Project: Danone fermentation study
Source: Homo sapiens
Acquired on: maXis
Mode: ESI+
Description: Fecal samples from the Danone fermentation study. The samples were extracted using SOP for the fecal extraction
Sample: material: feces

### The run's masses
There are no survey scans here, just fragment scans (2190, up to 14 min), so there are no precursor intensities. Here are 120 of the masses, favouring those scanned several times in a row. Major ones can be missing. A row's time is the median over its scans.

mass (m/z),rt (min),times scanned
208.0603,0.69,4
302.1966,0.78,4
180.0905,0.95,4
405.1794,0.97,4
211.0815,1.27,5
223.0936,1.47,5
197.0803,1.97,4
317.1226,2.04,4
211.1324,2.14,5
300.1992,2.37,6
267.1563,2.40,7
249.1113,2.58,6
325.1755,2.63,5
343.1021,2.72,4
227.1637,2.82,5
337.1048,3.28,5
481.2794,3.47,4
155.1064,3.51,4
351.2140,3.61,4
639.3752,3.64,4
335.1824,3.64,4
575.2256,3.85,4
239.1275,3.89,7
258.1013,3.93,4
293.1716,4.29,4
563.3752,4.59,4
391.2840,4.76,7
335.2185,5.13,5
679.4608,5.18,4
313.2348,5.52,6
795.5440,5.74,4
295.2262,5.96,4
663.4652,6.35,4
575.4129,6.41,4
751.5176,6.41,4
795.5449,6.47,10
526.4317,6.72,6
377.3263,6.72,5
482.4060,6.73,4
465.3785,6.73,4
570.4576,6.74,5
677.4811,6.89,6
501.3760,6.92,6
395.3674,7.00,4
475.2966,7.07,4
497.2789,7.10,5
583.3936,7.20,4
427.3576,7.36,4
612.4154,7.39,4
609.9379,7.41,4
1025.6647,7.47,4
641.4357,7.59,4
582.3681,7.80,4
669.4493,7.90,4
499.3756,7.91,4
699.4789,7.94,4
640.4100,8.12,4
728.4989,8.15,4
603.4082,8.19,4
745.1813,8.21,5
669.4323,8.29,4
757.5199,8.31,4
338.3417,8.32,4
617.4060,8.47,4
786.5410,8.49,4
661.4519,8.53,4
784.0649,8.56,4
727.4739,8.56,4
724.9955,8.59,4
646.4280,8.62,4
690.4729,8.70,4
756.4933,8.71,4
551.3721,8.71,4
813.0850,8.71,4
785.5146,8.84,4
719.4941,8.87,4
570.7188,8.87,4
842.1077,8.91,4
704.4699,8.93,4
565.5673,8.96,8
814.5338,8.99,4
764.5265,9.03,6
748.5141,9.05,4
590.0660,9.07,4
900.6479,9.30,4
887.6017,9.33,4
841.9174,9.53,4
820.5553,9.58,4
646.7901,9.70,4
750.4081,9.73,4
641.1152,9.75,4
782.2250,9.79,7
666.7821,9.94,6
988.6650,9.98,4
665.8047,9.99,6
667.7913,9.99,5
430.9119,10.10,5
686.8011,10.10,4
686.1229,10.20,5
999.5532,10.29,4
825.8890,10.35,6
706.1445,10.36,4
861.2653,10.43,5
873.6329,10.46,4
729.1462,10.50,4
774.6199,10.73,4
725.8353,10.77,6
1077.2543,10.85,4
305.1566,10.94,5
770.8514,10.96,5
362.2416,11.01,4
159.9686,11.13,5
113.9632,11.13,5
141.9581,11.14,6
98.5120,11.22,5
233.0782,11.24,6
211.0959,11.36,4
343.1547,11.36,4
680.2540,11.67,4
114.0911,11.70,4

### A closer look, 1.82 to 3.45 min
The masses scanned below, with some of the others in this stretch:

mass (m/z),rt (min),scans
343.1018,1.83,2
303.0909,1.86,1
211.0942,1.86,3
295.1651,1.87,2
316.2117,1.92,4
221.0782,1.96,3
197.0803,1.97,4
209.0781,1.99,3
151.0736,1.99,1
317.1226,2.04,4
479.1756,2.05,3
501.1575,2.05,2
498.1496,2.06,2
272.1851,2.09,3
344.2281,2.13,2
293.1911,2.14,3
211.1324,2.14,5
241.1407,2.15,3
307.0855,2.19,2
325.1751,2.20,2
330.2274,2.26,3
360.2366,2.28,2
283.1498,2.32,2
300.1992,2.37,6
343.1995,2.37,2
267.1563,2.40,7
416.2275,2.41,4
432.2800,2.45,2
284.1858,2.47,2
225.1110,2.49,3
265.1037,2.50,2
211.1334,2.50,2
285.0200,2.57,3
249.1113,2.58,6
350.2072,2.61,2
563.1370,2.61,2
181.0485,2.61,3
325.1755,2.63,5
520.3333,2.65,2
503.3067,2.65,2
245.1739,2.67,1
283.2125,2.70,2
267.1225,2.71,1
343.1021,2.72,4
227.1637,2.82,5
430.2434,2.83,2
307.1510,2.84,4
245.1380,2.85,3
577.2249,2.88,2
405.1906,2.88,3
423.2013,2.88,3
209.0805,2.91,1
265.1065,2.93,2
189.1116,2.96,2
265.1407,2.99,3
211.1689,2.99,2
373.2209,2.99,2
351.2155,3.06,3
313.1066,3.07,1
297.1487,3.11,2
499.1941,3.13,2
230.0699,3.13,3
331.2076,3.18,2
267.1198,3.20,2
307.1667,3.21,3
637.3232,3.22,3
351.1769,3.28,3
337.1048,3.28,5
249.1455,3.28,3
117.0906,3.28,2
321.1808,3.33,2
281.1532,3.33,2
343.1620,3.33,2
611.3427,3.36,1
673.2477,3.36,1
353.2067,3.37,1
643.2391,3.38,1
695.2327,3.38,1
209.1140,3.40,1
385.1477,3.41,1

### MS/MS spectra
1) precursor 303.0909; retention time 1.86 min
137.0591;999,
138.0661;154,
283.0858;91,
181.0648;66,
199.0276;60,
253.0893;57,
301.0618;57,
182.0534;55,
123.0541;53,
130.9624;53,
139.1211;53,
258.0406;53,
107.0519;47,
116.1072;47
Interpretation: Candidate ion formulas, none certain: C14H15N4O2S+, score 0.22. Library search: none.

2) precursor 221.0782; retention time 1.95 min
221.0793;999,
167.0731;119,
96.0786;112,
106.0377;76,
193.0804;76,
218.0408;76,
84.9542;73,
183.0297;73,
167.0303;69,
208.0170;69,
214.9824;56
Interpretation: Tentative composition C10H14NaO4+. This scan alone may not settle the call.

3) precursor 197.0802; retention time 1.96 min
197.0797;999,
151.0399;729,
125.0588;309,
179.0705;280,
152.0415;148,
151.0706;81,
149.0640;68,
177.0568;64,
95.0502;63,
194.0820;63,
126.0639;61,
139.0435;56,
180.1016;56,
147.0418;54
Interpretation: The ion is C10H13O4+. This scan alone may not settle the call.

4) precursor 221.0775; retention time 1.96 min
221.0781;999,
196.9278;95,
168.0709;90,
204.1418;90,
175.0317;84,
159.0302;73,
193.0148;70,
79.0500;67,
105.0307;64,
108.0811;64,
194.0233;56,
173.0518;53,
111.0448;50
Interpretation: Tentative composition C10H14NaO4+. This scan alone may not settle the call.

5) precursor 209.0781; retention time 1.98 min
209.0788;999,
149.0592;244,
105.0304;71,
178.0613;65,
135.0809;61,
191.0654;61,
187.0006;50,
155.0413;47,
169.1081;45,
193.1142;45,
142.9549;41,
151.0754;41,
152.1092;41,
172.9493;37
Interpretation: Tentative composition C9H14NaO4+.

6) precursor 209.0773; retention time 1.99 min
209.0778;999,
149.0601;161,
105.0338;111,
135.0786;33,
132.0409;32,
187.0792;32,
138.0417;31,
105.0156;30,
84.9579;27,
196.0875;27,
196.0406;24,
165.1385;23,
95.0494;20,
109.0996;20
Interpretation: Tentative composition C9H14NaO4+. This scan alone may not settle the call.
Fragment ions: 95.0494 C6H7O+ | 105.0338 C7H5O+ | 135.0786 C7H12NaO+ | 149.0601 C9H9O2+ | 209.0778 precursor

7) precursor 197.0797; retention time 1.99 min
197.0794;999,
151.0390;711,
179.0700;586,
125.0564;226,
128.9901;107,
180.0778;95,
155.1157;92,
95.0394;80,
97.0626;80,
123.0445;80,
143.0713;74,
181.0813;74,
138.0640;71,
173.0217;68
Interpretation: C10H13O4+; most likely C10H12O4 as [M+H]+. No structure assigned. This scan alone may not settle the call.
Fragment ions: 123.0445 C7H7O2+ | 151.0390 C8H7O3+ | 179.0700 C10H11O3+ | 180.0778 C10H12O3+• | 197.0794 precursor

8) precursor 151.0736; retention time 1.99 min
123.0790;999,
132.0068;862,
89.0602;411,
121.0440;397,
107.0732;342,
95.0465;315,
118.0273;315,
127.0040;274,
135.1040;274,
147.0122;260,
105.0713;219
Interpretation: Mass differences fit CO to 123.0790. Fragments with one fitting formula: 89.0602 C4H9O2+. Possible markers: 89.0602 (polyethylene glycol unit). No confident formula. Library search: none.

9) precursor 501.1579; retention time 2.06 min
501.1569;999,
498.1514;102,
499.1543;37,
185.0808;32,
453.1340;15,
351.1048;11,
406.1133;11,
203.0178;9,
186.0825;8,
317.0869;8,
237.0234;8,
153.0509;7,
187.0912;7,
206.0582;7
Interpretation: Tentative composition C20H30NaO13+.

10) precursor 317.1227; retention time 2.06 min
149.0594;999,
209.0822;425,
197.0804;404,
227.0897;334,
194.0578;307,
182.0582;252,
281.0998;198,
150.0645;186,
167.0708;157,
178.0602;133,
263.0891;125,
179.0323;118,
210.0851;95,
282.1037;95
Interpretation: C14H21O8+; most likely C14H20O8 as [M+H]+. No structure assigned. This scan alone may not settle the call.
Fragment ions: 149.0594 C9H9O2+ | 167.0708 C9H11O3+ | 194.0578 C10H10O4+• | 197.0804 C10H13O4+

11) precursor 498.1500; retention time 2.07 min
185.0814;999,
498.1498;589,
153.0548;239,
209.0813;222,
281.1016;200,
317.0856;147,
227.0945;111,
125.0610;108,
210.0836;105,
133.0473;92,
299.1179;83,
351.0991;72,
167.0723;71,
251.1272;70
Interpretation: Fragments with one fitting formula: 153.0548 C8H9O3+. Candidate ion formulas, none certain: C24H24N3O9+, score 0.12. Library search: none.

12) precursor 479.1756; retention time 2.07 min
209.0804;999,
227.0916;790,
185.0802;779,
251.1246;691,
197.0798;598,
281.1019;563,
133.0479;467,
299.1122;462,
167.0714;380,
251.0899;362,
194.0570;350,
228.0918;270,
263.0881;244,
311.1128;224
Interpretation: Tentative: Kelampayoside A (C20H30O13, [M+H]+), COc1cc(OC2OC(COC3OCC(O)(CO)C3O)C(O)C(O)C2O)cc(OC)c1OC, or a close isomer. Could also be 2-[(3,4,5-trihydroxyoxan-2-yl)oxymethyl]-6-(3,4,5-trimethoxyphenoxy)oxane-3,4,5-triol (COc1cc(OC2OC(COC3OCC(O)C(O)C3O)C(O)C(O)C2O)cc(OC)c1OC). Compound class: Organic oxygen compounds > Organooxygen compounds.
Fragment ions: 185.0802 C9H13O4+ | 194.0570 C10H10O4+• | 197.0798 C10H13O4+ | 209.0804 C11H13O4+ | 227.0916 C11H15O5+ | 228.0918 C18H12+• | 251.0899 C13H15O5+ | 281.1019 C14H17O6+ | 299.1122 C14H19O7+ | 311.1128 C15H19O7+

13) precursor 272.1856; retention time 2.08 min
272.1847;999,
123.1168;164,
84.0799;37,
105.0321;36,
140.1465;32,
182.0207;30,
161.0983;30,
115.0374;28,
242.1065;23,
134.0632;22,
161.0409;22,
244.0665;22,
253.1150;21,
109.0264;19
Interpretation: Tentative composition C14H26NO4+.

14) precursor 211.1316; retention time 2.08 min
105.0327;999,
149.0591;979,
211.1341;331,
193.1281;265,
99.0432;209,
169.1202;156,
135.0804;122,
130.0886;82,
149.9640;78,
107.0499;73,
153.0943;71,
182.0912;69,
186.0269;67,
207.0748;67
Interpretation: The ion is C12H19O3+. This scan alone may not settle the call.
Fragment ions: 99.0432 C5H7O2+ | 105.0327 C7H5O+ | 107.0499 C7H7O+ | 135.0804 C9H11O+ | 149.0591 C9H9O2+ | 211.1341 precursor
Possible structures for C12H18O3 [M+H]+ (probability): 3-[(E)-oct-1-enyl]oxolane-2,5-dione, CCCCCCC=CC1CC(=O)OC1=O, p=0.12 | 3-octylideneoxolane-2,5-dione, CCCCCCCC=C1CC(=O)OC1=O, p=0.03 | Patulolide B, CC1CCCCCCC(=O)C=CC(=O)O1, p=0.03 | other, p=0.82

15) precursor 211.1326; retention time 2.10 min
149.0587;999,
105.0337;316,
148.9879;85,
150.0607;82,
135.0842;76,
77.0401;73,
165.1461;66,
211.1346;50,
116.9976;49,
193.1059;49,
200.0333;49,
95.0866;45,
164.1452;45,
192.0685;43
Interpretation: C12H19O3+; most likely C12H18O3 as [M+H]+. No structure assigned. This scan alone may not settle the call.
Fragment ions: 105.0337 C7H5O+ | 149.0587 C9H9O2+ | 211.1346 precursor
Possible structures for C12H18O3 [M+H]+ (probability): CC(=O)C=CC1C2(C)CC(O)CC1(C)O2, p=0.10 | other, p=0.90

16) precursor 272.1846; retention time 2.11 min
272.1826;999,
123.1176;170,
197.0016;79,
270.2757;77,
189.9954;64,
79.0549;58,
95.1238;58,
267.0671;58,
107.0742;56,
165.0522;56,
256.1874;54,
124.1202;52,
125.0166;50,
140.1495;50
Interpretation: Fragments with one fitting formula: 123.1176 C9H15+, 79.0549 C6H7+. No confident formula. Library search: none.

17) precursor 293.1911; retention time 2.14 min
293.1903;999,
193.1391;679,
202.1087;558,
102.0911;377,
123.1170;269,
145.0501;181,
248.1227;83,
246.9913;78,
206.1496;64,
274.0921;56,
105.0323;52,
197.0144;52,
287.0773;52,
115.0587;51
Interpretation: Fragments with one fitting formula: 123.1170 C9H15+. No confident formula. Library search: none.

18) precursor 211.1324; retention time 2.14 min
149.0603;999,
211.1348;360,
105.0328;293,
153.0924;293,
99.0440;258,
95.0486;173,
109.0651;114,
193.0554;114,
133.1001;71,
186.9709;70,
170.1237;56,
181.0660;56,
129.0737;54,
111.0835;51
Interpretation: C12H19O3+; most likely C12H18O3 as [M+H]+. No structure assigned. This scan alone may not settle the call.
Fragment ions: 95.0486 C6H7O+ | 99.0440 C5H7O2+ | 105.0328 C7H5O+ | 109.0651 C7H9O+ | 133.1001 C10H13+ | 149.0603 C9H9O2+ | 211.1348 precursor

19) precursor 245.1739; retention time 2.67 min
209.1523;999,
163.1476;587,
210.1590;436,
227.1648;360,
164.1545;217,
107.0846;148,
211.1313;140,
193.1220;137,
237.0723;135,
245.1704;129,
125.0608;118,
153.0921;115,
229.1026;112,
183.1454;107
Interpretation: Tentative composition C13H25O4+.
Fragment ions: 107.0846 C8H11+ | 163.1476 C12H19+ | 193.1220 C12H17O2+ | 209.1523 C13H21O2+ | 227.1648 C13H23O3+
Possible structures for C13H24O4 [M+H]+ (probability): Brassylic acid, O=C(O)CCCCCCCCCCCC(=O)O, p=0.18 | SCB1, CC(C)CCCCC(O)C1C(=O)OCC1CO, p=0.08 | 3-hydroxy-5-(7-hydroxynonyl)oxolan-2-one, CCC(O)CCCCCCC1CC(O)C(=O)O1, p=0.08 | other, p=0.66

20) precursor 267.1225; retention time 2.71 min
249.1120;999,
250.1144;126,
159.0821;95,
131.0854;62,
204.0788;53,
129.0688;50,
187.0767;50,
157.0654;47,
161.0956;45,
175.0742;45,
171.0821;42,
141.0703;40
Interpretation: The ion is C14H19O5+.
Fragment ions: 129.0688 C10H9+ | 131.0854 C10H11+ | 141.0703 C11H9+ | 157.0654 C11H9O+ | 161.0956 C11H13O+ | 175.0742 C11H11O2+ | 249.1120 C14H17O4+

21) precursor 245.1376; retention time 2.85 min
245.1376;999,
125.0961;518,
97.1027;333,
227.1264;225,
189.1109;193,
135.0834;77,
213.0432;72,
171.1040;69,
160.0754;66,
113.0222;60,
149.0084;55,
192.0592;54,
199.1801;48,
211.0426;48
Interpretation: The ion is C12H21O5+.
Fragment ions: 125.0961 C8H13O+ | 189.1109 C9H17O4+ | 227.1264 C12H19O4+ | 245.1376 precursor

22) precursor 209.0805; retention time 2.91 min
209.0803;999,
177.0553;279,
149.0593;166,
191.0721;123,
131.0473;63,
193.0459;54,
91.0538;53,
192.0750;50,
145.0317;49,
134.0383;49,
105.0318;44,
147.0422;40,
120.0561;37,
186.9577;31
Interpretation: The ion is C11H13O4+.
Fragment ions: 91.0538 C7H7+ | 120.0561 C8H8O+• | 149.0593 C9H9O2+ | 177.0553 C10H9O3+ | 209.0803 precursor
Possible structures for C11H12O4 [M+H]+ (probability): Sinapaldehyde, COc1cc(C=CC=O)cc(OC)c1O, p=0.20 | 5,8-dihydroxy-3-methoxy-3,4-dihydro-2H-naphthalen-1-one, COC1CC(=O)c2c(O)ccc(O)c2C1, p=0.05 | other, p=0.75

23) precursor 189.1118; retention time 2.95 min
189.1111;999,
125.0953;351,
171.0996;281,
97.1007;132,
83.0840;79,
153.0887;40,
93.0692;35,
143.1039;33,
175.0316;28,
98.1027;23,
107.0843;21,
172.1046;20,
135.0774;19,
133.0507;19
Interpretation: Azelaic acid, C9H16O4, [M+H]+, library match (level 2). SMILES O=C(O)CCCCCCCC(=O)O. Class: Lipids and lipid-like molecules > Fatty Acyls.
Fragment ions: 97.1007 C7H13+ | 125.0953 C8H13O+ | 189.1111 precursor

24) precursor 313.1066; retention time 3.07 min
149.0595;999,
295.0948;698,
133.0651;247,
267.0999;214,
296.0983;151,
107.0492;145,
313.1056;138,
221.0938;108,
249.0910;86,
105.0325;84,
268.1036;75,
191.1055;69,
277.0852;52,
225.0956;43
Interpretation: C18H17O5+; most likely C18H16O5 as [M+H]+. No structure assigned.
Fragment ions: 105.0325 C7H5O+ | 107.0492 C7H7O+ | 133.0651 C9H9O+ | 149.0595 C9H9O2+ | 249.0910 C17H13O2+ | 267.0999 C17H15O3+ | 277.0852 C18H13O3+ | 295.0948 C18H15O4+ | 313.1056 precursor

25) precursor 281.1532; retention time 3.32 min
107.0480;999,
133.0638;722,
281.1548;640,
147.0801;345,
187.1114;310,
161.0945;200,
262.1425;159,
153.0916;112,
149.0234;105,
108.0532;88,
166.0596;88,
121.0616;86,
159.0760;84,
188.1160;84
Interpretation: The ion is C19H21O2+.
Fragment ions: 133.0638 C9H9O+ | 147.0801 C10H11O+ | 153.0916 C9H13O2+ | 187.1114 C13H15O+ | 281.1548 precursor
Possible structures for C19H22O3 [M+H-H2O]+ (probability): 5-hydroxy-1-(2-hydroxyphenyl)-7-phenylheptan-3-one, O=C(CCc1ccccc1O)CC(O)CCc1ccccc1, p=0.10 | other, p=0.90

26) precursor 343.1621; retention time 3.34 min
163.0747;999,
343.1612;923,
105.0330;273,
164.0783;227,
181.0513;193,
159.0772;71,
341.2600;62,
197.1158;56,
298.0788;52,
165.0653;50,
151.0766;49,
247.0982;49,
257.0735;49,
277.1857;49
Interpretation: Tentative composition C17H24N2NaO4+.
Fragment ions: 105.0330 C7H5O+ | 159.0772 C9H12NaO+ | 163.0747 C10H11O2+ | 165.0653 C8H9N2O2+ | 181.0513 C12H7NO+•

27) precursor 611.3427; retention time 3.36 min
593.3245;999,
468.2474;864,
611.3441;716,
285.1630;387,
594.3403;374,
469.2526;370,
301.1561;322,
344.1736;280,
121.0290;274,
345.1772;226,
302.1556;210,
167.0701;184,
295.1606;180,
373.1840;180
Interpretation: C33H47N4O7+; most likely C33H46N4O7 as [M+H]+. No structure assigned. Likely class: Tetrapyrroles and derivatives. This scan alone may not settle the call.
Fragment ions: 121.0290 C7H5O2+ | 167.0701 C9H11O3+ | 285.1630 C22H21+ | 295.1606 C10H23N4O6+ | 301.1561 C20H19N3+• | 344.1736 C22H22N3O+ | 345.1772 C14H25N4O6+ | 373.1840 C16H27N3O7+• | 468.2474 C26H34N3O5+ | 594.3403 C33H46N4O6+• | 611.3441 precursor

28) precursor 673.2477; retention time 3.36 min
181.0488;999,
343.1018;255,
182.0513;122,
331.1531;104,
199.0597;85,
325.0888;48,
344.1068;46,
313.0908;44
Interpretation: Tentative composition C34H41O14+. Likely class: Tannins.
Fragment ions: 181.0488 C9H9O4+ | 199.0597 C9H11O5+ | 313.0908 C14H17O8+ | 331.1531 C19H23O5+ | 343.1018 C15H19O9+

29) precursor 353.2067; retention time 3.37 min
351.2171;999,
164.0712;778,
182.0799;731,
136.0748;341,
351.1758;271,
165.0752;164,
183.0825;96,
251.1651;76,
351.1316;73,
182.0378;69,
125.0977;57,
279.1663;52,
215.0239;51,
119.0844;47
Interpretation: Tentative composition C18H29N2O5+. This scan alone may not settle the call.
Fragment ions: 119.0844 C9H11+ | 136.0748 C8H10NO+ | 164.0712 C9H10NO2+ | 182.0799 C9H12NO3+ | 251.1651 C15H23O3+
Possible structures for C18H28N2O5 [M+H]+ (probability): CC(C)(C)OC(=O)NC(C=CC(=O)OC1CCC1)CC1CCNC1=O, p=0.11 | other, p=0.89

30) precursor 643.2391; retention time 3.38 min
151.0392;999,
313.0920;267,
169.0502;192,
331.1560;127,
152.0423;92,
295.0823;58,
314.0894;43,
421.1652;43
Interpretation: Tentative composition C33H39O13+. Likely class: Tannins.
Fragment ions: 151.0392 C8H7O3+ | 169.0502 C8H9O4+ | 295.0823 C14H15O7+ | 313.0920 C14H17O8+ | 421.1652 C25H25O6+

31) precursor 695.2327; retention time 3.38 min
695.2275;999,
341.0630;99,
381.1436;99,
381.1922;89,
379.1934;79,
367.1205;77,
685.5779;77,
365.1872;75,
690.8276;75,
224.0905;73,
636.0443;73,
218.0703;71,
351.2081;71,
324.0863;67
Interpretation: Tentative composition C34H40NaO14+. Another ion of the same compound would help confirm this.

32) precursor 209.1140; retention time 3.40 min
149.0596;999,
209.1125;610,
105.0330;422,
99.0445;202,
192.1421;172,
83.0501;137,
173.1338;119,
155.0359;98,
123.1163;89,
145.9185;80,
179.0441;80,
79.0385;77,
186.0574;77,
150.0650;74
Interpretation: Fragments with one fitting formula: 123.1163 C9H15+, 99.0445 C5H7O2+, 79.0385 C2H7O3+. No confident formula. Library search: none.

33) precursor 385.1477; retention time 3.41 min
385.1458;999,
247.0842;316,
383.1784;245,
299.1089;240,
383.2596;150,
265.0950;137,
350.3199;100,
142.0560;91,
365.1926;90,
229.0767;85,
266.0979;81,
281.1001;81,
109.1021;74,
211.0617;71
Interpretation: No confident formula. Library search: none.

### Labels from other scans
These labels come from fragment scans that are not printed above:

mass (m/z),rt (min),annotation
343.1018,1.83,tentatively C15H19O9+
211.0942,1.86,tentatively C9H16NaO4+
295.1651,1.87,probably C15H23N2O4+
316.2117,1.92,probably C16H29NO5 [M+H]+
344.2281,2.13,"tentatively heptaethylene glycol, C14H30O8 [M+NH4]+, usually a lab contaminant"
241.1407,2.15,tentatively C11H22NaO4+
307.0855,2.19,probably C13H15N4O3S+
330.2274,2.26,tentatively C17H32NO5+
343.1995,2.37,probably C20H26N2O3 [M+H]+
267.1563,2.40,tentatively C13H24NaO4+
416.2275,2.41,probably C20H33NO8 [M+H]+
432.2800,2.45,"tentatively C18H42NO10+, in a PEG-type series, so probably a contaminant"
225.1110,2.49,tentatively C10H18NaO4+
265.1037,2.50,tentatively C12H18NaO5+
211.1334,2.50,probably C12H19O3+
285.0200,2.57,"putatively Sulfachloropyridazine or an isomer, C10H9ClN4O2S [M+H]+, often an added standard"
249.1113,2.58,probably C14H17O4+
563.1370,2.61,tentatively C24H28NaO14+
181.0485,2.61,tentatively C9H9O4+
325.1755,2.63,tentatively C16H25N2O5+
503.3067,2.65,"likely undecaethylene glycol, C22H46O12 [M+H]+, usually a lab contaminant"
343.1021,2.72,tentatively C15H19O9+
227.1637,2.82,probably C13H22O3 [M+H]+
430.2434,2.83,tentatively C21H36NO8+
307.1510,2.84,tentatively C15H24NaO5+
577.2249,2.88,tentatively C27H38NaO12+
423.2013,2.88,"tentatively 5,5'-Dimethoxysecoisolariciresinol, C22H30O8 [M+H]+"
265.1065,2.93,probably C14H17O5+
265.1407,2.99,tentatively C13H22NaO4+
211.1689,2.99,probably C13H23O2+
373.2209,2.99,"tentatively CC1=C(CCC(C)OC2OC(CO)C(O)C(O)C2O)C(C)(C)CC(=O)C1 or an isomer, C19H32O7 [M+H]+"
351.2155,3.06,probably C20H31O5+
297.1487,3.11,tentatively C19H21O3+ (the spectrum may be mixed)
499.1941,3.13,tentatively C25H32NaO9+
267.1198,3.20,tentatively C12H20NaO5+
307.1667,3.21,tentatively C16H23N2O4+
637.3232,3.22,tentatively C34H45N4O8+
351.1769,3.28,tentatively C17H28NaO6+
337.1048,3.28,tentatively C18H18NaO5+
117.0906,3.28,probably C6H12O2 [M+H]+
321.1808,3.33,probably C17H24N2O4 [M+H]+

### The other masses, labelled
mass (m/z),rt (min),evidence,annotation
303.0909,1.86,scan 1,unassigned
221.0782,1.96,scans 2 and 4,tentatively C10H14NaO4+
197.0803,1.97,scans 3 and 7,probably C10H12O4 [M+H]+
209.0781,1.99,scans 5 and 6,tentatively C9H14NaO4+
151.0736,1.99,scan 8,unassigned
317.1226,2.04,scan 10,probably C14H20O8 [M+H]+
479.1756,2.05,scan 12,"tentatively Kelampayoside A or an isomer, C20H30O13 [M+H]+"
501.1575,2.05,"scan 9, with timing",probably [M+Na]+ of the molecule that gives 479.1756 (tentatively Kelampayoside A or an isomer)
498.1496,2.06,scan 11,unassigned
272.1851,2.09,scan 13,tentatively C14H26NO4+
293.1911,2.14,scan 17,unassigned
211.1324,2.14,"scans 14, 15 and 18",probably C12H18O3 [M+H]+
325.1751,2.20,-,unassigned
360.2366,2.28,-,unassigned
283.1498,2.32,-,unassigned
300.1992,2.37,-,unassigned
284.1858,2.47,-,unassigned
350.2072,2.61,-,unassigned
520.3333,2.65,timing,"probably [M+NH4]+ of the molecule that gives 503.3067 (likely undecaethylene glycol), usually a lab contaminant"
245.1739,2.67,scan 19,tentatively C13H25O4+
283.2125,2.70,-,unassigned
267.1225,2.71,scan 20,C14H19O5+
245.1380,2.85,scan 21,C12H21O5+
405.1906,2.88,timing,"probably [M+H-H2O]+ of the molecule that gives 423.2013 (tentatively 5,5'-Dimethoxysecoisolariciresinol)"
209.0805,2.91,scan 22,C11H13O4+
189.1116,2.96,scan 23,"putatively Azelaic acid, C9H16O4 [M+H]+"
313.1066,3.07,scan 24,probably C18H16O5 [M+H]+
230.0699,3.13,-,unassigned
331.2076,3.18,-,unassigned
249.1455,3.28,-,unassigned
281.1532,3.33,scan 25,C19H21O2+
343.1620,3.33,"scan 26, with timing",probably [M+Na]+ of the molecule that gives 321.1808 (C17H24N2O4)
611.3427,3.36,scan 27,probably C33H46N4O7 [M+H]+
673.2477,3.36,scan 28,tentatively C34H41O14+
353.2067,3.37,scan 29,tentatively C18H29N2O5+
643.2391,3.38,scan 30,tentatively C33H39O13+
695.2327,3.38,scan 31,tentatively C34H40NaO14+
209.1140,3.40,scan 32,unassigned
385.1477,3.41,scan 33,unassigned

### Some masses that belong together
- At 2.05 min, 2 masses probably come from one molecule, tentatively Kelampayoside A or an isomer (C20H30O13): 479.1756 [M+H]+ and 501.1575 [M+Na]+.
- At 2.65 min, 2 masses probably come from one molecule, likely undecaethylene glycol (C22H46O12), usually a lab contaminant: 503.3067 [M+H]+ and 520.3333 [M+NH4]+.
- At 2.88 min, 2 masses probably come from one molecule, tentatively 5,5'-Dimethoxysecoisolariciresinol (C22H30O8): 423.2013 [M+H]+ and 405.1906 [M+H-H2O]+.
- At 3.33 min, 2 masses probably come from one molecule, C17H24N2O4: 321.1808 [M+H]+ and 343.1620 [M+Na]+.